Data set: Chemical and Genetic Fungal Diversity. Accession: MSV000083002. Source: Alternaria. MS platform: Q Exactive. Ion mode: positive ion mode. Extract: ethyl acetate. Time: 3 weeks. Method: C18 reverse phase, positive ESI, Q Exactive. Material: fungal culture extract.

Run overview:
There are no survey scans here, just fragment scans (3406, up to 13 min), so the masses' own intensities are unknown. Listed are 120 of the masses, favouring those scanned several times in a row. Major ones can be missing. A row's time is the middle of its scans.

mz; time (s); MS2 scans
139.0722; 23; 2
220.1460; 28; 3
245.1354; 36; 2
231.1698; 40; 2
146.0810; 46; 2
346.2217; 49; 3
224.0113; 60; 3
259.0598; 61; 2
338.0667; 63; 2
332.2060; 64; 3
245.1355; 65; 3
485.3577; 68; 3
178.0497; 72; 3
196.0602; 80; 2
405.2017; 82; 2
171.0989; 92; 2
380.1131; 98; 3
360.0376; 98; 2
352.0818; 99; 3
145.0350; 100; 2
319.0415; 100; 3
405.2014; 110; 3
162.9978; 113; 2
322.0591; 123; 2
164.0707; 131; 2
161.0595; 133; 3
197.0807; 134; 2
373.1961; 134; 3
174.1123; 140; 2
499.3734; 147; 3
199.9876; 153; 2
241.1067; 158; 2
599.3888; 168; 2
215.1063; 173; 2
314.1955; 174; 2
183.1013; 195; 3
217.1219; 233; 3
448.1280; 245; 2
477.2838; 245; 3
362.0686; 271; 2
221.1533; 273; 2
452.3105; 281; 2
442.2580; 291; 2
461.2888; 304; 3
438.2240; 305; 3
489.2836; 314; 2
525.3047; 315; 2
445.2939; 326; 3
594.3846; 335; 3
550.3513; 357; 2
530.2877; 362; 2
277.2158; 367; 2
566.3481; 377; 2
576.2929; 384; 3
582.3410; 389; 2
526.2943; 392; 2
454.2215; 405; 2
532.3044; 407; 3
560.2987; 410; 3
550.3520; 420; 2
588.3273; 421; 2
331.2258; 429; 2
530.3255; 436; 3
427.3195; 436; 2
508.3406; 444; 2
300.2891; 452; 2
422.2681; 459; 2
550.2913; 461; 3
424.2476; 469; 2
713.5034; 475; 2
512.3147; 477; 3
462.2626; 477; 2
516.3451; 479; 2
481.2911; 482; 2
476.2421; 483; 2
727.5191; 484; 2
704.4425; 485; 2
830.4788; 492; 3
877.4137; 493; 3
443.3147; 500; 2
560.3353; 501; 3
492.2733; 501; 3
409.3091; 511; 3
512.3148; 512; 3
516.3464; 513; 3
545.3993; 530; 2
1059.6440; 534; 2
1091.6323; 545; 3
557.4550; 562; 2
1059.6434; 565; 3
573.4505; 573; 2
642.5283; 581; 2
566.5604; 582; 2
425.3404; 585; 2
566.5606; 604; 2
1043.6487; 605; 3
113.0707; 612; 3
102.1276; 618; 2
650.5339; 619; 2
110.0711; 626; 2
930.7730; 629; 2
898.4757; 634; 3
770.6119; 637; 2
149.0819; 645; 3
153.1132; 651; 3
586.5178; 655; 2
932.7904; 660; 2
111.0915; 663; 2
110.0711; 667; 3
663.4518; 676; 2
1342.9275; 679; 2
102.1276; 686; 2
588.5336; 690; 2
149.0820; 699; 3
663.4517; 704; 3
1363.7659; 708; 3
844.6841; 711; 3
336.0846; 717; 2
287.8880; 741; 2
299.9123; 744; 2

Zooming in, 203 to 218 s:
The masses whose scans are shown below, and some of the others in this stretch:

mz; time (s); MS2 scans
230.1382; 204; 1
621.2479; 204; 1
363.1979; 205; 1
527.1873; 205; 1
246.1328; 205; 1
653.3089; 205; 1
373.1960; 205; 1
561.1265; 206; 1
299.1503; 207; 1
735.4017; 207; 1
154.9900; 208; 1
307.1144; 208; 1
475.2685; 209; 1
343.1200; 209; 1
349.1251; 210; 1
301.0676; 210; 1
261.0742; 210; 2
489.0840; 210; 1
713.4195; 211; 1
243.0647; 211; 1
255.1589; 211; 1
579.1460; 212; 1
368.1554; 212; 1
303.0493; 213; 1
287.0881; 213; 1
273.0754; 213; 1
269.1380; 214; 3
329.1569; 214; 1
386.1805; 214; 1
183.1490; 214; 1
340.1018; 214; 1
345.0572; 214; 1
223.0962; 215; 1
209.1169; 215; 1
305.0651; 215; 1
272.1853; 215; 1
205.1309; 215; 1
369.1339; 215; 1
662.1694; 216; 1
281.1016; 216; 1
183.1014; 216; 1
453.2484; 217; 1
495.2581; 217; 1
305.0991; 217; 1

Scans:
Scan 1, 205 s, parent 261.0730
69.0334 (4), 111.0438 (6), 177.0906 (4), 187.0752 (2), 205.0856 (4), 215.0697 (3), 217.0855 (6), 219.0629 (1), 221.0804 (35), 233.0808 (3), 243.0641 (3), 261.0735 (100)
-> Tentatively 3,4,5-Trimethoxycinnamic acid, COc1cc(C=CC(=O)O)cc(OC)c1OC or a related isomer (C12H14O5, [M+Na]+). Estimated probability 0.57.
Assigned peaks: m/z 261.0735 C12H14NaO5+ precursor; m/z 221.0804 C12H13O4+ (HNaO lost); m/z 219.0629 C10H12NaO4+ (C2H2O lost); m/z 187.0752 C12H11O2+; m/z 177.0906 C11H13O2+ (CHNaO3 lost); m/z 111.0438 C6H7O2+ (C6H7NaO3 lost); m/z 69.0334 C4H5O+ (C8H9NaO4 lost)
Possible structures for C12H14O5 [M+Na]+ (probability): 3,4,5-Trimethoxycinnamic acid, COc1cc(C=CC(=O)O)cc(OC)c1OC, p=39%; none of these, p=61%

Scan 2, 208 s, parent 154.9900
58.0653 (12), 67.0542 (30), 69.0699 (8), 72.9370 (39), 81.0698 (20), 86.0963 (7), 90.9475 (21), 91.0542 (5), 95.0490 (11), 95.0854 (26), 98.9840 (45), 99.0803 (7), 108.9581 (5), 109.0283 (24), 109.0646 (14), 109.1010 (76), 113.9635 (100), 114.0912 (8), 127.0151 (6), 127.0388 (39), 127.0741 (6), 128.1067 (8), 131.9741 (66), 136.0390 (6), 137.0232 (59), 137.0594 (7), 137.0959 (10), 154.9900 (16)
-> Reads as iron adduct ion (FeC4H7N2O+). Estimated probability 0.93.

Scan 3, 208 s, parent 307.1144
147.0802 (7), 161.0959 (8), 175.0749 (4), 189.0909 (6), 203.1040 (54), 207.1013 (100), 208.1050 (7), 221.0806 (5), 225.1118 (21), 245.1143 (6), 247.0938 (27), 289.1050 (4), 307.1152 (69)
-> C14H20NaO6+; most likely C14H20O6 as [M+Na]+. No structure assigned. Estimated probability 0.99.
Assigned peaks: m/z 307.1152 C14H20NaO6+ precursor; m/z 289.1050 C14H18NaO5+ (H2O lost); m/z 247.0938 C12H16NaO4+ (C2H4O2 lost); m/z 245.1143 C13H18NaO3+ (CH2O3 lost); m/z 225.1118 C12H17O4+ (C2H3NaO2 lost); m/z 221.0806 C12H13O4+; m/z 207.1013 C12H15O3+ (C2H5NaO3 lost); m/z 203.1040 C11H16NaO2+ (C3H4O4 lost); m/z 189.0909 C12H13O2+; m/z 175.0749 C11H11O2+; m/z 161.0959 C11H13O+ (C3H7NaO5 lost); m/z 147.0802 C10H11O+ (C4H9NaO5 lost)

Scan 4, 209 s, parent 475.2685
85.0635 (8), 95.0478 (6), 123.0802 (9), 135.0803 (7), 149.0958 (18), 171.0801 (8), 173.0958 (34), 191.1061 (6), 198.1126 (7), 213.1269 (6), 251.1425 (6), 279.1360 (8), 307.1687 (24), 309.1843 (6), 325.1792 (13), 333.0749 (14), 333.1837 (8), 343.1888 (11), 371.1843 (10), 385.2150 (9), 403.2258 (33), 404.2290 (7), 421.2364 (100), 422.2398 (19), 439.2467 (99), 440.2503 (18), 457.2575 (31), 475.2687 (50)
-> The ion is C27H39O7+. Estimated probability 0.98.
Assigned peaks: m/z 475.2687 C27H39O7+ precursor; m/z 457.2575 C27H37O6+ (H2O lost); m/z 439.2467 C27H35O5+ (2 H2O lost); m/z 421.2364 C27H33O4+ (3 H2O lost); m/z 403.2258 C27H31O3+; m/z 385.2150 C27H29O2+; m/z 371.1843 C22H27O5+ (C5H12O2 lost); m/z 343.1888 C21H27O4+ (C6H12O3 lost); m/z 325.1792 C21H25O3+ (C6H14O4 lost); m/z 309.1843 C21H25O2+ (C6H14O5 lost); m/z 251.1425 C18H19O+; m/z 213.1269 C15H17O+; m/z 191.1061 C12H15O2+; m/z 173.0958 C12H13O+; m/z 171.0801 C12H11O+; m/z 149.0958 C10H13O+; m/z 135.0803 C9H11O+; m/z 123.0802 C8H11O+

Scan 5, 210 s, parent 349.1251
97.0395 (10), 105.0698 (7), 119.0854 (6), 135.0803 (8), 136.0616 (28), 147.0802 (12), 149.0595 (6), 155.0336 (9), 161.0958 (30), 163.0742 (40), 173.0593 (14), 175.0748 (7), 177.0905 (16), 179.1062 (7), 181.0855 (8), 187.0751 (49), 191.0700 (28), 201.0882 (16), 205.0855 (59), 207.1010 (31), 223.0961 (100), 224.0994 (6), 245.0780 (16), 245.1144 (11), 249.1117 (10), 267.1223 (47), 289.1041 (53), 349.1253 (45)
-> C16H22NaO7+; most likely C16H22O7 as [M+Na]+. No structure assigned. Estimated probability 0.99.
Assigned peaks: m/z 349.1253 C16H22NaO7+ precursor; m/z 289.1041 C14H18NaO5+ (C2H4O2 lost); m/z 267.1223 C14H19O5+ (C2H3NaO2 lost); m/z 249.1117 C14H17O4+ (C2H5NaO3 lost); m/z 245.1144 C13H18NaO3+ (C3H4O4 lost); m/z 245.0780 C12H14NaO4+ (C4H8O3 lost); m/z 223.0961 C12H15O4+ (C4H7NaO3 lost); m/z 207.1010 C12H15O3+ (C4H7NaO4 lost); m/z 205.0855 C12H13O3+ (C4H9NaO4 lost); m/z 201.0882 C11H14NaO2+ (C5H8O5 lost); m/z 191.0700 C11H11O3+ (C5H11NaO4 lost); m/z 187.0751 C12H11O2+; m/z 181.0855 C10H13O3+ (C6H9NaO4 lost); m/z 179.1062 C11H15O2+ (C5H7NaO5 lost); m/z 177.0905 C11H13O2+ (C5H9NaO5 lost); m/z 175.0748 C11H11O2+ (C5H11NaO5 lost); m/z 173.0593 C11H9O2+; m/z 163.0742 C10H11O2+ (C6H11NaO5 lost); m/z 161.0958 C11H13O+ (C5H9NaO6 lost); m/z 155.0336 C7H7O4+ (C9H15NaO3 lost); m/z 149.0595 C9H9O2+; m/z 147.0802 C10H11O+; m/z 135.0803 C9H11O+; m/z 119.0854 C9H11+; m/z 105.0698 C8H9+

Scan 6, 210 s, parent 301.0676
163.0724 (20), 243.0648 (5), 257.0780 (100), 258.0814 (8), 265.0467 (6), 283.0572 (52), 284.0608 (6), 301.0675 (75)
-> C14H14NaO6+; most likely C14H14O6 as [M+Na]+. No structure assigned. Estimated probability 0.97.
Assigned peaks: m/z 301.0675 C14H14NaO6+ precursor; m/z 283.0572 C14H12NaO5+ (H2O lost); m/z 257.0780 C13H14NaO4+ (CO2 lost); m/z 243.0648 C14H11O4+
Possible structures for C14H14O6 [M+Na]+ (probability): Alternarienonic acid, COc1cc(O)c(C(=O)O)c(C2=C(C)CC(O)C2=O)c1, p=12%; COc1cc(O)c2c(c1)C(C(=O)O)=C(C)CC(O)C2=O, p=3%; none of these, p=85%

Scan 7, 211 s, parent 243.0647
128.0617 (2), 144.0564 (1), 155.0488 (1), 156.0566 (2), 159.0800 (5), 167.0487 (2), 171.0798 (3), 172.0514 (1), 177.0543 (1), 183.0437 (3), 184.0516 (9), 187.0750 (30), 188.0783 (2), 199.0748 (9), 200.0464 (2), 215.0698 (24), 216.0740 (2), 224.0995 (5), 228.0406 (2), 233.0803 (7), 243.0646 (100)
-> The ion is C14H11O4+. Estimated probability 1.00.
Assigned peaks: m/z 243.0646 C14H11O4+ precursor; m/z 215.0698 C13H11O3+ (CO lost); m/z 199.0748 C13H11O2+ (CO2 lost); m/z 187.0750 C12H11O2+ (C2O2 lost); m/z 184.0516 C12H8O2+•; m/z 183.0437 C12H7O2+ (C2H4O2 lost); m/z 177.0543 C10H9O3+ (C4H2O lost); m/z 171.0798 C12H11O+ (C2O3 lost); m/z 167.0487 C12H7O+ (C2H4O3 lost); m/z 159.0800 C11H11O+ (C3O3 lost); m/z 155.0488 C11H7O+ (C3H4O3 lost)

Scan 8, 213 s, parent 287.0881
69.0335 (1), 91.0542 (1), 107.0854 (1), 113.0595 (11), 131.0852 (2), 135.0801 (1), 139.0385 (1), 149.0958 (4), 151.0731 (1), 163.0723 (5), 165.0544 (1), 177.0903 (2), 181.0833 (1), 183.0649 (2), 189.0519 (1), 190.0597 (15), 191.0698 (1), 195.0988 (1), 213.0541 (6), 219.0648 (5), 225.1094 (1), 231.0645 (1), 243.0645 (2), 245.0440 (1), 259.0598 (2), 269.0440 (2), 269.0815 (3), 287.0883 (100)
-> Best ion formula, uncertain: C14H16NaO5+. Estimated probability 0.51.
Assigned peaks: m/z 287.0883 C14H16NaO5+ precursor; m/z 231.0645 C13H11O4+; m/z 219.0648 C12H11O4+ (C2H5NaO lost); m/z 213.0541 C13H9O3+; m/z 191.0698 C11H11O3+ (C3H5NaO2 lost); m/z 190.0597 C9H11NaO3+•; m/z 189.0519 C9H10NaO3+ (C5H6O2 lost); m/z 183.0649 C9H11O4+ (C5H5NaO lost); m/z 177.0903 C11H13O2+ (C3H3NaO3 lost); m/z 165.0544 C9H9O3+ (C5H7NaO2 lost); m/z 163.0723 C8H12NaO2+ (C6H4O3 lost); m/z 151.0731 C7H12NaO2+ (C7H4O3 lost); m/z 149.0958 C10H13O+ (C4H3NaO4 lost); m/z 139.0385 C7H7O3+ (C7H9NaO2 lost); m/z 135.0801 C9H11O+ (C5H5NaO4 lost); m/z 131.0852 C10H11+ (C4H5NaO5 lost); m/z 113.0595 C6H9O2+ (C8H7NaO3 lost); m/z 107.0854 C8H11+ (C6H5NaO5 lost); m/z 91.0542 C7H7+ (C7H9NaO5 lost); m/z 69.0335 C4H5O+

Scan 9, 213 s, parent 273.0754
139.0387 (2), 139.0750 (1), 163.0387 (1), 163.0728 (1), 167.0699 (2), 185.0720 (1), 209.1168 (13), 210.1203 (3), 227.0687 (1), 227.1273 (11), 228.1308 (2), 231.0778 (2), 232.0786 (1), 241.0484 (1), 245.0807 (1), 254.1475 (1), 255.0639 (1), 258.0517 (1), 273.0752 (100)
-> Best ion formula, uncertain: C15H13O5+. This scan alone may not settle the call.

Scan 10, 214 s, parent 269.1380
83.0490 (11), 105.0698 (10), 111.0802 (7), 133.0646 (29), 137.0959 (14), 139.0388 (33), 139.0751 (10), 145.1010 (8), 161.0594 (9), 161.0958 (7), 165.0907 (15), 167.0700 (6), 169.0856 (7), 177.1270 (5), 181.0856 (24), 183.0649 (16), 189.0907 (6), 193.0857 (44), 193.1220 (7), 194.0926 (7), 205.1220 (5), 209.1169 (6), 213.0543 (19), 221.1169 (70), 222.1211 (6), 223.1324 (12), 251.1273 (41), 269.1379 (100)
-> The ion is C14H21O5+. Estimated probability 1.00. Class: Pyrans.
Assigned peaks: m/z 269.1379 C14H21O5+ precursor; m/z 251.1273 C14H19O4+ (H2O lost); m/z 223.1324 C13H19O3+ (CH2O2 lost); m/z 221.1169 C13H17O3+ (CH4O2 lost); m/z 209.1169 C12H17O3+ (C2H4O2 lost); m/z 205.1220 C13H17O2+ (CH2O2 + H2O lost); m/z 193.1220 C12H17O2+ (C2H4O3 lost); m/z 193.0857 C11H13O3+ (C3H8O2 lost); m/z 189.0907 C12H13O2+; m/z 183.0649 C9H11O4+ (C5H10O lost); m/z 181.0856 C10H13O3+ (C4H8O2 lost); m/z 177.1270 C12H17O+ (C2H4O4 lost); m/z 169.0856 C9H13O3+ (C5H8O2 lost); m/z 167.0700 C9H11O3+ (C5H10O2 lost); m/z 165.0907 C10H13O2+ (C4H8O3 lost); m/z 161.0958 C11H13O+ (C3H8O4 lost); m/z 145.1010 C11H13+ (C3H8O5 lost); m/z 139.0751 C8H11O2+ (C6H10O3 lost); m/z 139.0388 C7H7O3+ (C7H14O2 lost); m/z 137.0959 C9H13O+ (C5H8O4 lost); m/z 133.0646 C9H9O+ (C5H12O4 lost); m/z 111.0802 C7H11O+ (C7H10O4 lost); m/z 105.0698 C8H9+ (C6H12O5 lost); m/z 83.0490 C5H7O+ (C9H14O4 lost)

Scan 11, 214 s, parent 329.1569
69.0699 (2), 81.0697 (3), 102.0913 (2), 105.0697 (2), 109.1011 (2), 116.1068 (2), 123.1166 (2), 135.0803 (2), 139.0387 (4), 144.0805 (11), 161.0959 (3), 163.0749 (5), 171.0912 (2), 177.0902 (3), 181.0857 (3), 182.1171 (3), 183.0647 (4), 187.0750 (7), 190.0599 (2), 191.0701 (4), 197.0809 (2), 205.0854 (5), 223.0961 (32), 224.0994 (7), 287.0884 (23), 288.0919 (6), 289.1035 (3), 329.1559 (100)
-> Best ion formula, uncertain: C14H26NaO7+. This ion alone may not settle the call. Estimated probability 0.53.
Assigned peaks: m/z 329.1559 C14H26NaO7+ precursor; m/z 223.0961 C12H15O4+; m/z 205.0854 C12H13O3+; m/z 191.0701 C11H11O3+; m/z 187.0750 C12H11O2+; m/z 177.0902 C11H13O2+; m/z 163.0749 C10H11O2+; m/z 161.0959 C11H13O+; m/z 139.0387 C7H7O3+; m/z 135.0803 C9H11O+; m/z 123.1166 C9H15+; m/z 109.1011 C8H13+; m/z 105.0697 C8H9+; m/z 81.0697 C6H9+; m/z 69.0699 C5H9+

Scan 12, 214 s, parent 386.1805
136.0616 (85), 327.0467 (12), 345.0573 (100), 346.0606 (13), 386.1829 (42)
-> Best ion formula, uncertain: C18H28NO8+. This scan alone may not settle the call.

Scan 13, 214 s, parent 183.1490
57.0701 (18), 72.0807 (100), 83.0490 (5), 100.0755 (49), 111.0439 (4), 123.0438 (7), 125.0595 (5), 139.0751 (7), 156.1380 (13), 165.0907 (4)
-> The ion is C10H19N2O+. Estimated probability 1.00.
Assigned peaks: m/z 156.1380 C9H18NO+ (HCN lost); m/z 100.0755 C5H10NO+ (C5H9N lost); m/z 83.0490 C5H7O+ (C5H12N2 lost); m/z 72.0807 C4H10N+ (C6H9NO lost); m/z 57.0701 C4H9+ (C6H10N2O lost)

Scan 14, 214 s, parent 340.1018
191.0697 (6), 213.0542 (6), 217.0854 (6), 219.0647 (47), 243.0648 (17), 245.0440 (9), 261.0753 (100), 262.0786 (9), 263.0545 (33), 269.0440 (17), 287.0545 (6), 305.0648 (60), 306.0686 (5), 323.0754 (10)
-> C15H18NO8+; most likely C15H14O8 as [M+NH4]+. No structure assigned. Estimated probability 0.99.
Assigned peaks: m/z 323.0754 C15H15O8+ (NH3 lost); m/z 305.0648 C15H13O7+ (H2O + NH3 lost); m/z 287.0545 C15H11O6+ (2 H2O + NH3 lost); m/z 269.0440 C15H9O5+; m/z 263.0545 C13H11O6+ (C2H7NO2 lost); m/z 261.0753 C14H13O5+ (CH5NO3 lost); m/z 245.0440 C13H9O5+; m/z 243.0648 C14H11O4+; m/z 219.0647 C12H11O4+ (C3H7NO4 lost); m/z 217.0854 C13H13O3+ (C2H5NO5 lost); m/z 213.0542 C13H9O3+; m/z 191.0697 C11H11O3+ (C4H7NO5 lost)
Possible structures for C15H14O8 [M+NH4]+ (probability): COc1cc(O)c(C(=O)O)c(C2=CC(=O)OC2(C)CC(=O)O)c1, p=30%; COc1cc(O)c2c(c1)C1(CC(=O)O)OC(=O)CC1(C)OC2=O, p=16%; COc1cc(O)c2c(c1)C(=CC(=O)O)C(C)(CC(=O)O)OC2=O, p=14%; COc1cc(O)c2c(c1)C1(CC(=O)OC1(C)CC(=O)O)OC2=O, p=6%; none of these, p=34%

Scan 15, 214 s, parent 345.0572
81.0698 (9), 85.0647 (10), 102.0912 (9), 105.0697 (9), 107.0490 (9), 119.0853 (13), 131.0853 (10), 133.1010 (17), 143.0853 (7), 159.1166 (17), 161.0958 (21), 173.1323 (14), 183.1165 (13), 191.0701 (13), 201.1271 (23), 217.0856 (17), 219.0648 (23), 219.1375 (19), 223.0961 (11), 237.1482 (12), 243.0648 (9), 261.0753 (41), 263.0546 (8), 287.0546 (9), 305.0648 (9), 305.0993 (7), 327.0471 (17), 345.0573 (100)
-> Appears at about the same time as scan 14, and the two masses fit one molecule, C15H14O8, as [M+NH4]+ there and [M+Na]+ here. The ion is then C15H14NaO8+.
Assigned peaks: m/z 345.0573 C15H14NaO8+ precursor; m/z 327.0471 C15H12NaO7+ (H2O lost); m/z 305.0648 C15H13O7+ (HNaO lost); m/z 287.0546 C15H11O6+; m/z 263.0546 C13H11O6+ (C2H3NaO2 lost); m/z 261.0753 C14H13O5+ (CHNaO3 lost); m/z 243.0648 C14H11O4+ (CH3NaO4 lost); m/z 219.0648 C12H11O4+ (C3H3NaO4 lost); m/z 217.0856 C13H13O3+ (C2HNaO5 lost); m/z 191.0701 C11H11O3+ (C4H3NaO5 lost); m/z 161.0958 C11H13O+ (C4HNaO7 lost); m/z 143.0853 C11H11+; m/z 131.0853 C10H11+; m/z 119.0853 C9H11+; m/z 107.0490 C7H7O+; m/z 105.0697 C8H9+; m/z 85.0647 C5H9O+; m/z 81.0698 C6H9+

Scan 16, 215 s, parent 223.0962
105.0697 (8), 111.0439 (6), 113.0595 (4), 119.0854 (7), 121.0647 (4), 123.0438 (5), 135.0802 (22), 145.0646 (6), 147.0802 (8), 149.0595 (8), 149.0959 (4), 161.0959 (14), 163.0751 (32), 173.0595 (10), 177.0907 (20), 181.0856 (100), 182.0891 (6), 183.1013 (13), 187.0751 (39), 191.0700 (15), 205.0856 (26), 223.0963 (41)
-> The ion is C12H15O4+. Estimated probability 1.00.
Assigned peaks: m/z 223.0963 C12H15O4+ precursor; m/z 205.0856 C12H13O3+ (H2O lost); m/z 191.0700 C11H11O3+ (CH4O lost); m/z 187.0751 C12H11O2+ (2 H2O lost); m/z 181.0856 C10H13O3+ (C2H2O lost); m/z 177.0907 C11H13O2+ (CH2O2 lost); m/z 173.0595 C11H9O2+; m/z 163.0751 C10H11O2+ (C2H4O2 lost); m/z 161.0959 C11H13O+ (CH2O3 lost); m/z 149.0959 C10H13O+ (C2H2O3 lost); m/z 149.0595 C9H9O2+ (C3H6O2 lost); m/z 147.0802 C10H11O+ (C2H4O3 lost); m/z 145.0646 C10H9O+ (C2H6O3 lost); m/z 135.0802 C9H11O+ (C3H4O3 lost); m/z 123.0438 C7H7O2+ (C5H8O2 lost); m/z 121.0647 C8H9O+ (C4H6O3 lost); m/z 119.0854 C9H11+ (C3H4O4 lost); m/z 113.0595 C6H9O2+ (C6H6O2 lost); m/z 111.0439 C6H7O2+ (C6H8O2 lost); m/z 105.0697 C8H9+ (C4H6O4 lost)

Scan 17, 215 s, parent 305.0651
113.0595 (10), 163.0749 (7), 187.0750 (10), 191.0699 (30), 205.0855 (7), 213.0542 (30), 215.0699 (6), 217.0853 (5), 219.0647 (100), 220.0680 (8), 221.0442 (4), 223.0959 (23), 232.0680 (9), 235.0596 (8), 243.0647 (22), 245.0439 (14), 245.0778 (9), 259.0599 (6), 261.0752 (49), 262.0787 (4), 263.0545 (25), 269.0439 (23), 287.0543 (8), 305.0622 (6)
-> Elutes with scan 14, and together they fit one molecule, C15H14O8, as [M+NH4]+ there and [M+H-H2O]+ here. So this ion is probably C15H13O7+.
Assigned peaks: m/z 305.0622 C15H13O7+ precursor; m/z 287.0543 C15H11O6+ (H2O lost); m/z 269.0439 C15H9O5+ (2 H2O lost); m/z 263.0545 C13H11O6+ (C2H2O lost); m/z 261.0752 C14H13O5+ (CO2 lost); m/z 259.0599 C14H11O5+ (CH2O2 lost); m/z 245.0439 C13H9O5+ (C2H4O2 lost); m/z 243.0647 C14H11O4+ (CH2O3 lost); m/z 235.0596 C12H11O5+ (C3H2O2 lost); m/z 221.0442 C11H9O5+ (C4H4O2 lost); m/z 219.0647 C12H11O4+ (C3H2O3 lost); m/z 217.0853 C13H13O3+ (C2O4 lost); m/z 215.0699 C13H11O3+ (C2H2O4 lost); m/z 213.0542 C13H9O3+ (C2H4O4 lost); m/z 205.0855 C12H13O3+ (C3O4 lost); m/z 191.0699 C11H11O3+ (C4H2O4 lost); m/z 187.0750 C12H11O2+ (C3H2O5 lost)

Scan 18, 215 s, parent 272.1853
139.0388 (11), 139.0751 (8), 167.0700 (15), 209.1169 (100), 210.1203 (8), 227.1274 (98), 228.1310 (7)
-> C14H26NO4+; most likely C14H22O4 as [M+NH4]+. No structure assigned. Estimated probability 0.96.
Assigned peaks: m/z 227.1274 C12H19O4+ (C2H7N lost); m/z 209.1169 C12H17O3+; m/z 139.0751 C8H11O2+ (C6H15NO2 lost); m/z 139.0388 C7H7O3+

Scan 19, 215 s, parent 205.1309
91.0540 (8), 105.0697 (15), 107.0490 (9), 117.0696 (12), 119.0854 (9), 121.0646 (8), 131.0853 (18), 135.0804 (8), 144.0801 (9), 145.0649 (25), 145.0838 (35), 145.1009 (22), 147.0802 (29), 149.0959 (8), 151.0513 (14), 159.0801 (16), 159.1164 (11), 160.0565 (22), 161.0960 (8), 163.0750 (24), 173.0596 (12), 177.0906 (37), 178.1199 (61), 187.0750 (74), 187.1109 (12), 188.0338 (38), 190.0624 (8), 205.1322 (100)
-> Best ion formula, uncertain: C10H18N2NaO+. This scan alone may not settle the call.

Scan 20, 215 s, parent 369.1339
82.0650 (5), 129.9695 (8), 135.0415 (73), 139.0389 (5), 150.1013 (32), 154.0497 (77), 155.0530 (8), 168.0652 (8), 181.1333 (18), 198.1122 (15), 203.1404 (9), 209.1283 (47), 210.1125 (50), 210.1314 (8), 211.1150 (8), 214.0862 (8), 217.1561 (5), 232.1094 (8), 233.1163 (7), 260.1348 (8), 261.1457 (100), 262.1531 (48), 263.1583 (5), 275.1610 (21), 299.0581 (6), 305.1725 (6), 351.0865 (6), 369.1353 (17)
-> Fragments with one fitting formula: 168.0652 C8H10NO3+, 154.0497 C7H8NO3+, 139.0389 C7H7O3+.

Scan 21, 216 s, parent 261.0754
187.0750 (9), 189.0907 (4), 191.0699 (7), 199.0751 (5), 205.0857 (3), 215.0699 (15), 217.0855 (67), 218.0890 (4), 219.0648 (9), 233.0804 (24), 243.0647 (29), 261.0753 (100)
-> The ion is C14H13O5+. Estimated probability 1.00.
Assigned peaks: m/z 261.0753 C14H13O5+ precursor; m/z 243.0647 C14H11O4+ (H2O lost); m/z 233.0804 C13H13O4+ (CO lost); m/z 219.0648 C12H11O4+ (C2H2O lost); m/z 217.0855 C13H13O3+ (CO2 lost); m/z 215.0699 C13H11O3+ (CH2O2 lost); m/z 205.0857 C12H13O3+ (C2O2 lost); m/z 199.0751 C13H11O2+ (CH2O3 lost); m/z 191.0699 C11H11O3+ (C3H2O2 lost); m/z 189.0907 C12H13O2+ (C2O3 lost); m/z 187.0750 C12H11O2+ (C2H2O3 lost)

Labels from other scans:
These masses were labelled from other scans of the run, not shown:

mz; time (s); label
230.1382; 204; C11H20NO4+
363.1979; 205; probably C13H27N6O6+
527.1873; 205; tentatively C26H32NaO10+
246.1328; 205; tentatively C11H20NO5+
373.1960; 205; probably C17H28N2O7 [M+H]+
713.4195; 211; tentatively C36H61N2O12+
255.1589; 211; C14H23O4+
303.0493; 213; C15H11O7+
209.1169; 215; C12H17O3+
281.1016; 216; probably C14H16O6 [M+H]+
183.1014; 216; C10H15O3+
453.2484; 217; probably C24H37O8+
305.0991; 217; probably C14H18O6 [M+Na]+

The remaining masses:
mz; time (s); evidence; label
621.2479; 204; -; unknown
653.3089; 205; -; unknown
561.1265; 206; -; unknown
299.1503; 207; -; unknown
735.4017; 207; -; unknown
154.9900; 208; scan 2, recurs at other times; probably an iron adduct ion (perhaps background, or a peak's tail)
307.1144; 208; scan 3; probably C14H20O6 [M+Na]+
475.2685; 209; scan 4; C27H39O7+
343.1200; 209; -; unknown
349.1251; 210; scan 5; probably C16H22O7 [M+Na]+
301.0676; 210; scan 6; probably C14H14O6 [M+Na]+
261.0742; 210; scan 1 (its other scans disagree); tentatively 3,4,5-Trimethoxycinnamic acid or an isomer, C12H14O5 [M+Na]+
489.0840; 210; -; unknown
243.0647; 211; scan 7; C14H11O4+
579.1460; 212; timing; probably [2M+Na]+ of the molecule that gives 301.0676 (C14H14O6)
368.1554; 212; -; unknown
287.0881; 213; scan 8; tentatively C14H16NaO5+
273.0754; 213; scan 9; tentatively C15H13O5+
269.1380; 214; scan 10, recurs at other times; C14H21O5+ (perhaps background, or a peak's tail)
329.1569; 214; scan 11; tentatively C14H26NaO7+
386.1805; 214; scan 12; tentatively C18H28NO8+
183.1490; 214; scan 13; C10H19N2O+
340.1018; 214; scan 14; probably C15H14O8 [M+NH4]+
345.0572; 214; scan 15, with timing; probably [M+Na]+ of the molecule that gives 340.1018 (C15H14O8)
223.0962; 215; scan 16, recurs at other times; C12H15O4+ (perhaps background, or a peak's tail)
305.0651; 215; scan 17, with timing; probably [M+H-H2O]+ of the molecule that gives 340.1018 (C15H14O8)
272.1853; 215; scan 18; probably C14H22O4 [M+NH4]+
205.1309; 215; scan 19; tentatively C10H18N2NaO+
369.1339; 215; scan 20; unknown
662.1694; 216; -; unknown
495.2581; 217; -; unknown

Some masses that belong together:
- At 210 s, 2 masses probably come from one molecule, C14H14O6: 301.0676 [M+Na]+ and 579.1460 [2M+Na]+.
- At 214 s, 3 masses probably come from one molecule, C15H14O8: 340.1018 [M+NH4]+, 345.0572 [M+Na]+ and 305.0651 [M+H-H2O]+.